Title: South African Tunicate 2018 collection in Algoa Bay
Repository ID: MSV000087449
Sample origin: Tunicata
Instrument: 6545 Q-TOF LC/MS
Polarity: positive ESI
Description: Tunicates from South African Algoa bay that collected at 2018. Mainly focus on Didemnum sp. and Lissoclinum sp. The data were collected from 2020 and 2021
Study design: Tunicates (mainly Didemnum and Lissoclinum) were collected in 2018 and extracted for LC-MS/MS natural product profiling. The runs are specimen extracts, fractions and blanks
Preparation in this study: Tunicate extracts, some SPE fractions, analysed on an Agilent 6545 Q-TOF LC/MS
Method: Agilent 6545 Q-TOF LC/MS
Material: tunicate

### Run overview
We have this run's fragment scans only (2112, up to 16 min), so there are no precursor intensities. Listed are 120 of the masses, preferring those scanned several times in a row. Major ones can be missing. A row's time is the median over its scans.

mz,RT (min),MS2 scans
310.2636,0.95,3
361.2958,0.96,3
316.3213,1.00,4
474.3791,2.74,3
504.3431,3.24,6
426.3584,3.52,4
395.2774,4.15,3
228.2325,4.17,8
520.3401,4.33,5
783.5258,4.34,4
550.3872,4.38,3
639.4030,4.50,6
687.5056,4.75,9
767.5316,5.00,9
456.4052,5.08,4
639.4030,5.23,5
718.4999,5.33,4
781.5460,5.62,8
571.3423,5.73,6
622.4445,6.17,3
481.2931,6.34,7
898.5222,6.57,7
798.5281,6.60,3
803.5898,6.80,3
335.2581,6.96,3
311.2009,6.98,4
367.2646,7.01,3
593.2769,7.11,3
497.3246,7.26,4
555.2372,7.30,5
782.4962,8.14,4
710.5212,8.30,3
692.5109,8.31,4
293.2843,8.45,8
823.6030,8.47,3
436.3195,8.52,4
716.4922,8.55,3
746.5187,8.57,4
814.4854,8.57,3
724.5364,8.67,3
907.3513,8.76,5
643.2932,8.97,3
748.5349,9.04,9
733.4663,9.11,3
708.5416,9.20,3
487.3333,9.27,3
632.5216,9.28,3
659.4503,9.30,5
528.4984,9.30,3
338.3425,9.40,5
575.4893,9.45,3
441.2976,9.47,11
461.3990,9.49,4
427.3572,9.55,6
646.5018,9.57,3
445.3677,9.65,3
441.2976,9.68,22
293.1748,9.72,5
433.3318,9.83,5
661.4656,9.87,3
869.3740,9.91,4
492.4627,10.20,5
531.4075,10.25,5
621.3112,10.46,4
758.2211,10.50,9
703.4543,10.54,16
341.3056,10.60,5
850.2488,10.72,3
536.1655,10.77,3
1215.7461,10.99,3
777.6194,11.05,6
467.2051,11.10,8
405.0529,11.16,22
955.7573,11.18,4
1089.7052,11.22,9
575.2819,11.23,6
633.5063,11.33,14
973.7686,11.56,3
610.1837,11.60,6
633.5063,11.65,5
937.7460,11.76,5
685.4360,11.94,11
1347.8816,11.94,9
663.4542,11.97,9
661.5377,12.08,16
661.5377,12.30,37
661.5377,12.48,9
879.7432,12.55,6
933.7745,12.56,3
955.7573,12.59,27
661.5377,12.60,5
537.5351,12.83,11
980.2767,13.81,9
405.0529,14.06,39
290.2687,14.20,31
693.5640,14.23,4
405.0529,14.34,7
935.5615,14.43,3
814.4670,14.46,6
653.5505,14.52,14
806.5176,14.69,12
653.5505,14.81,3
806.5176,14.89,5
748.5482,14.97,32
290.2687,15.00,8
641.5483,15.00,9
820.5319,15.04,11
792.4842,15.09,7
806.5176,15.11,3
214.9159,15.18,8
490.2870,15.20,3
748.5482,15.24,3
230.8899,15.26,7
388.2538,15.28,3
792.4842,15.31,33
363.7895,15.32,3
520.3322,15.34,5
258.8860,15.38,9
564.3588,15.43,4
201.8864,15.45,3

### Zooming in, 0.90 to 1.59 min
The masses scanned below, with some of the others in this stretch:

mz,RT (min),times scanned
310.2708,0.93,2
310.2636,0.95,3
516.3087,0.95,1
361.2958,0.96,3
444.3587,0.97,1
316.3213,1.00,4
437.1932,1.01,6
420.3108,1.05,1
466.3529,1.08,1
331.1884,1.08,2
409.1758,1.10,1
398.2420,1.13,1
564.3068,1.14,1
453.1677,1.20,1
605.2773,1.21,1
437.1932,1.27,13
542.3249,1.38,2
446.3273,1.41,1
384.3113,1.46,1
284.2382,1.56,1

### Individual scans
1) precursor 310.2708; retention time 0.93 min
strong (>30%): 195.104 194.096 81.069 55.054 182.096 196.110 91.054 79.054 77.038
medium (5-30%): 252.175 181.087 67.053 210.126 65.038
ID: Ion formula probably C17H37NNaO2+. This ion alone may not settle the call. Some main peaks are unassigned, so the spectrum may be mixed.

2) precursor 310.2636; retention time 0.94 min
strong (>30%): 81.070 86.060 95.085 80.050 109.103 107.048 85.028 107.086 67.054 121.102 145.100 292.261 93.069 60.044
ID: Fragments with one fitting formula: 107.086 C8H11+, 95.085 C7H11+, 93.069 C7H9+, 86.060 C4H8NO+, 85.028 C4H5O2+, 81.070 C6H9+, 67.054 C5H7+, 60.044 C2H6NO+.

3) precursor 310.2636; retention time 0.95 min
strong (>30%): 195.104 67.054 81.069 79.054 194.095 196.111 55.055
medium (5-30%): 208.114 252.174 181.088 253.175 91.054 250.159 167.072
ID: Fragments with one fitting formula: 91.054 C7H7+, 81.069 C6H9+, 79.054 C6H7+, 67.054 C5H7+, 55.055 C4H7+. Commonly read as 91.054 (benzyl or tropylium), though other structures fit.

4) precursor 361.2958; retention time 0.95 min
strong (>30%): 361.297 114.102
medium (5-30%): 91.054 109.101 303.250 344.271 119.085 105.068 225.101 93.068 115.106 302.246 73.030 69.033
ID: Ranked ion formulas (unconfirmed): C21H37N4O+ 0.71. Top candidate: [M+H]+ of C21H36N4O. If C21H37N4O+: peaks explained: 344.271 C21H34N3O+, 119.085 C9H11+, 114.102 C5H12N3+, 109.101 C8H13+, 91.054 C7H7+, 69.033 C4H5O+.

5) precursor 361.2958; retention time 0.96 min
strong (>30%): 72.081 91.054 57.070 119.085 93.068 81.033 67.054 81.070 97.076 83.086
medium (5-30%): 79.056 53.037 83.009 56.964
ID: Fragments with one fitting formula: 119.085 C9H11+, 97.076 C5H9N2+, 91.054 C7H7+, 83.086 C6H11+, 81.070 C6H9+, 72.081 C4H10N+, 67.054 C5H7+, 57.070 C4H9+. Commonly read as 91.054 (benzyl or tropylium), though other structures fit.

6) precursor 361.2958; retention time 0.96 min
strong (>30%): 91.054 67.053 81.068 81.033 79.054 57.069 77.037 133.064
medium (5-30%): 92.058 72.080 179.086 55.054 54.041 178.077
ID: Fragments with one fitting formula: 91.054 C7H7+, 79.054 C6H7+, 72.080 C4H10N+, 55.054 C4H7+. Commonly read as 91.054 (benzyl or tropylium), though other structures fit.

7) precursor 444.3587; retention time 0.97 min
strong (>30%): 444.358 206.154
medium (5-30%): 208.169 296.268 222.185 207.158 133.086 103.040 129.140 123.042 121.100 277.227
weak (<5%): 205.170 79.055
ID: Ion formula probably C27H46N3O2+. Confidence 0.58.
Fragment ions: 444.358: precursor; 296.268: C17H34N3O+; 277.227: C17H29N2O+; 222.185: C14H24NO+; 208.169: C13H22NO+; 206.154: C13H20NO+; 205.170: C13H21N2+; 121.100: C9H13+; 79.055: C6H7+

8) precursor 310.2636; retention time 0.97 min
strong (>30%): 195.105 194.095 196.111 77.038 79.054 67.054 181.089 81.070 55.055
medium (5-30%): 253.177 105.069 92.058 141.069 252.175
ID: Fragments with one fitting formula: 105.069 C8H9+, 81.070 C6H9+, 79.054 C6H7+, 77.038 C6H5+, 67.054 C5H7+.

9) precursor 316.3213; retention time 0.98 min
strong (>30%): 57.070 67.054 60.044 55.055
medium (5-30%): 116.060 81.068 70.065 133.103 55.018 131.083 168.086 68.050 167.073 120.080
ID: Ion formula probably C19H42NO2+. Confidence 0.69.
Structure candidates for C19H38O2 [M+NH4]+, most likely first: Methyl stearate, CCCCCCCCCCCCCCCCCC(=O)OC (15%); other (85%)
Fragment ions: 70.065: C4H8N+; 68.050: C4H6N+; 67.054: C5H7+; 60.044: C2H6NO+; 57.070: C4H9+; 55.055: C4H7+; 55.018: C3H3O+

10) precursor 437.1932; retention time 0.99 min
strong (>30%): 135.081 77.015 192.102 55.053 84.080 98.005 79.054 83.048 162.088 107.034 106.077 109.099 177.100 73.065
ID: Fragments with one fitting formula: 135.081 C9H11O+, 107.034 C3H7O4+, 84.080 C5H10N+, 79.054 C6H7+, 73.065 C4H9O+. Commonly read as 84.080 (lysine or pipecolate immonium), though other structures fit.

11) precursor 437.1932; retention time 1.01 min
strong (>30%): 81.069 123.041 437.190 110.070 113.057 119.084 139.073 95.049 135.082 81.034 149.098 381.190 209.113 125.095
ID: Fragments with one fitting formula: 95.049 C6H7O+, 81.069 C6H9+.

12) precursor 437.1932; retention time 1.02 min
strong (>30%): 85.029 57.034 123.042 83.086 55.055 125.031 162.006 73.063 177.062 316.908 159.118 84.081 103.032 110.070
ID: Fragments with one fitting formula: 85.029 C4H5O2+, 84.081 C5H10N+, 83.086 C6H11+, 55.055 C4H7+. Commonly read as 84.081 (lysine or pipecolate immonium), though other structures fit.

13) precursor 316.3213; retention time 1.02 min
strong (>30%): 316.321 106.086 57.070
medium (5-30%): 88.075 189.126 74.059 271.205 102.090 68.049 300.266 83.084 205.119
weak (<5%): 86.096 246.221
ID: Ion formula probably C19H42NO2+. Confidence 0.87.
Structure candidates, most likely first: FA 19:0, CCCCCCCCCCCCCCCCCCC(=O)O as [M+NH4]+ (25%); Methyl stearate, CCCCCCCCCCCCCCCCCC(=O)OC as [M+NH4]+ (19%); 2-[2-hydroxyethyl(pentadecyl)amino]ethanol, CCCCCCCCCCCCCCCN(CCO)CCO as [M+H]+ (7%); other (49%)
Fragment ions: 316.321: precursor; 106.086: C4H12NO2+; 88.075: C4H10NO+; 86.096: C5H12N+; 74.059: C3H8NO+; 68.049: C4H6N+; 57.070: C4H9+

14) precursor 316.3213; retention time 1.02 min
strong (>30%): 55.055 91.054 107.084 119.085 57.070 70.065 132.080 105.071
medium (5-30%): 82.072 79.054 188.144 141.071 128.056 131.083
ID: Ion formula probably C19H42NO2+.

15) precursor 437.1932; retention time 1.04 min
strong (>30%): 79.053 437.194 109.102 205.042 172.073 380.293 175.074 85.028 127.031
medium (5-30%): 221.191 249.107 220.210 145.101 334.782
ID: [M+Na]+ of C24H30O6; best candidate, uncertain: Eplerenone, COC(=O)C1CC2=CC(=O)CCC2(C)C23OC2CC2(C)C(CCC24CCC(=O)O4)C13. This scan alone may not settle the call. Confidence 0.52.
Structure candidates for C24H30O6 [M+Na]+, most likely first: Eplerenone, COC(=O)C1CC2=CC(=O)CCC2(C)C23OC2CC2(C)C(CCC24CCC(=O)O4)C13 (52%); other (48%)
Fragment ions: 437.194: precursor; 221.191: C15H25O+; 175.074: C11H11O2+; 145.101: C11H13+; 109.102: C8H13+; 85.028: C4H5O2+; 79.053: C6H7+

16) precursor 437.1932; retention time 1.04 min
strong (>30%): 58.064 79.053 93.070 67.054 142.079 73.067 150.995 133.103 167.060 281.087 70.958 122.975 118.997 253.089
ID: Ion formula probably C24H30NaO6+. This scan alone may not settle the call. Some main peaks are unassigned, so the spectrum may be mixed.

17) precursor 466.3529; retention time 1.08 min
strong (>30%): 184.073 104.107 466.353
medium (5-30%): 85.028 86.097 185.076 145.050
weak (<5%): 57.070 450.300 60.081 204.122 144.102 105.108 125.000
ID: Fragments with one fitting formula: 104.107 C5H14NO+, 86.097 C5H12N+, 85.028 C4H5O2+. Commonly read as 104.107 (choline), 85.028 (the acylcarnitine marker), though other structures fit.

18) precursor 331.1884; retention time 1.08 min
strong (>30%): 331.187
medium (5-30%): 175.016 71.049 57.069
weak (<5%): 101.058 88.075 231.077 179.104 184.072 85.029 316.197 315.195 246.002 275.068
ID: Ion formula probably C18H28NaO4+. This scan alone may not settle the call.

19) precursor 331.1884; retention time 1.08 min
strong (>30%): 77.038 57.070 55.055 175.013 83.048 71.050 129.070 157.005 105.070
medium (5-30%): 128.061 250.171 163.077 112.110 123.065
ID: Ion formula probably C18H28NaO4+.

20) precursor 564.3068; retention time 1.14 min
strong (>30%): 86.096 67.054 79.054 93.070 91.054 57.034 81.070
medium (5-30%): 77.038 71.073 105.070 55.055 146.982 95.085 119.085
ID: Tentatively the lipid LPC 20:5 (C28H48NO7P, [M+Na]+). Confidence 0.57.
Fragment ions: 146.982: C2H5NaO4P+; 119.085: C9H11+; 105.070: C8H9+; 95.085: C7H11+; 93.070: C7H9+; 91.054: C7H7+; 86.096: C5H12N+; 81.070: C6H9+; 79.054: C6H7+; 77.038: C6H5+; 67.054: C5H7+; 57.034: C3H5O+; 55.055: C4H7+

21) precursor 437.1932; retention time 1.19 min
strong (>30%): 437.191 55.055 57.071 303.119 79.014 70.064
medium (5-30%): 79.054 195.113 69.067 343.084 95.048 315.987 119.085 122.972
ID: Fragments with one fitting formula: 119.085 C9H11+, 79.054 C6H7+, 70.064 C4H8N+, 57.071 C4H9+, 55.055 C4H7+. Commonly read as 70.064 (proline immonium), though other structures fit.

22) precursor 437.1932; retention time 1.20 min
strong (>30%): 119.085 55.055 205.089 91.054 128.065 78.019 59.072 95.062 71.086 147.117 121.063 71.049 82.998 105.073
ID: [M+Na]+ of C24H30O6; best candidate, uncertain: Eplerenone, COC(=O)C1CC2=CC(=O)CCC2(C)C23OC2CC2(C)C(CCC24CCC(=O)O4)C13. Confidence 0.61.
Structure candidates for C24H30O6 [M+Na]+, most likely first: Eplerenone, COC(=O)C1CC2=CC(=O)CCC2(C)C23OC2CC2(C)C(CCC24CCC(=O)O4)C13 (61%); other (39%)
Fragment ions: 147.117: C11H15+; 119.085: C9H11+; 91.054: C7H7+; 71.086: C5H11+; 71.049: C4H7O+; 55.055: C4H7+

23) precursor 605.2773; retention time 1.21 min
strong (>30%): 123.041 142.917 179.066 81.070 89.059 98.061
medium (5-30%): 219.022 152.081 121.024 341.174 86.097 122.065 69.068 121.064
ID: Fragments with one fitting formula: 98.061 C5H8NO+, 89.059 C4H9O2+, 86.097 C5H12N+, 81.070 C6H9+. Commonly read as 89.059 (polyethylene glycol unit), though other structures fit.

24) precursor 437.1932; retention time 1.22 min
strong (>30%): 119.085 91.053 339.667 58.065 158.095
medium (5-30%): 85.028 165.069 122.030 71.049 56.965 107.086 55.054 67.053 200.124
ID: Ion formula probably C24H30NaO6+. This scan alone may not settle the call.

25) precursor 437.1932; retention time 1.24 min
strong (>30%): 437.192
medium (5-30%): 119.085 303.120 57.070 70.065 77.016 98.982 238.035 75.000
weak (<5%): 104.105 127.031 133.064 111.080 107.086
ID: Fragments with one fitting formula: 119.085 C9H11+, 107.086 C8H11+, 70.065 C4H8N+, 57.070 C4H9+. Commonly read as 70.065 (proline immonium), though other structures fit.

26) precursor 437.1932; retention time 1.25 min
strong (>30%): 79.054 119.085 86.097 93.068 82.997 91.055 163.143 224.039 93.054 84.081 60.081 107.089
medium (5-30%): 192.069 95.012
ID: Fragments with one fitting formula: 119.085 C9H11+, 95.012 C5H3O2+, 93.054 C3H9O3+, 86.097 C5H12N+, 84.081 C5H10N+, 79.054 C6H7+, 60.081 C3H10N+. Commonly read as 86.097 (leucine or isoleucine immonium), 84.081 (lysine or pipecolate immonium), though other structures fit.

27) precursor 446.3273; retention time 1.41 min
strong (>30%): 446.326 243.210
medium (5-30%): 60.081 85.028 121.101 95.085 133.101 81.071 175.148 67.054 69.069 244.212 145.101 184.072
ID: Ion formula probably C27H44NO4+. Confidence 0.89.
Fragment ions: 446.326: precursor; 243.210: C18H27+; 175.148: C13H19+; 145.101: C11H13+; 133.101: C10H13+; 121.101: C9H13+; 95.085: C7H11+; 85.028: C4H5O2+; 81.071: C6H9+; 69.069: C5H9+; 67.054: C5H7+; 60.081: C3H10N+

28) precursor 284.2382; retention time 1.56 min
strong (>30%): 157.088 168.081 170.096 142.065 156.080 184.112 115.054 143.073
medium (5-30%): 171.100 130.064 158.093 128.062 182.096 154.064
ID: C20H30N+; most likely C20H29N as [M+H]+. No structure assigned. Confidence 0.86.
Fragment ions: 184.112: C13H14N+; 170.096: C12H12N+; 157.088: C11H11N+•; 156.080: C11H10N+; 143.073: C10H9N+•; 142.065: C10H8N+; 128.062: C10H8+•; 115.054: C9H7+

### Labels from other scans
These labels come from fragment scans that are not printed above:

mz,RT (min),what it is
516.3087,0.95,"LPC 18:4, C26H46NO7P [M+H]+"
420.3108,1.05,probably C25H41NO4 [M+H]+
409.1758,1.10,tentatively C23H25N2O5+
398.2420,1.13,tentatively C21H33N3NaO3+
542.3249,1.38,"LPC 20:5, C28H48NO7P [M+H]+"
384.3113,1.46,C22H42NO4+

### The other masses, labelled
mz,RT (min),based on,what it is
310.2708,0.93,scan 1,tentatively C17H37NNaO2+ (the spectrum may be mixed)
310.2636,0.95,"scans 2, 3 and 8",not assigned
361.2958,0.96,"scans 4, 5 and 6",not assigned
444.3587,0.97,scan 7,tentatively C27H46N3O2+
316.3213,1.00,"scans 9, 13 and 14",tentatively C19H42NO2+
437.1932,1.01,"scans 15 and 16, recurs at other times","tentatively Eplerenone, C24H30O6 [M+Na]+ (perhaps background, or a peak's tail)"
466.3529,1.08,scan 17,not assigned
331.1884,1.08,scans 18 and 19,tentatively C18H28NaO4+
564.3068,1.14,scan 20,"tentatively LPC 20:5, C28H48NO7P [M+Na]+"
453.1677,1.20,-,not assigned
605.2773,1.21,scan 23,not assigned
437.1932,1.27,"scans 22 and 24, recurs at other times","tentatively Eplerenone, C24H30O6 [M+Na]+ (perhaps background, or a peak's tail)"
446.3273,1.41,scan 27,tentatively C27H44NO4+
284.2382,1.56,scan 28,probably C20H29N [M+H]+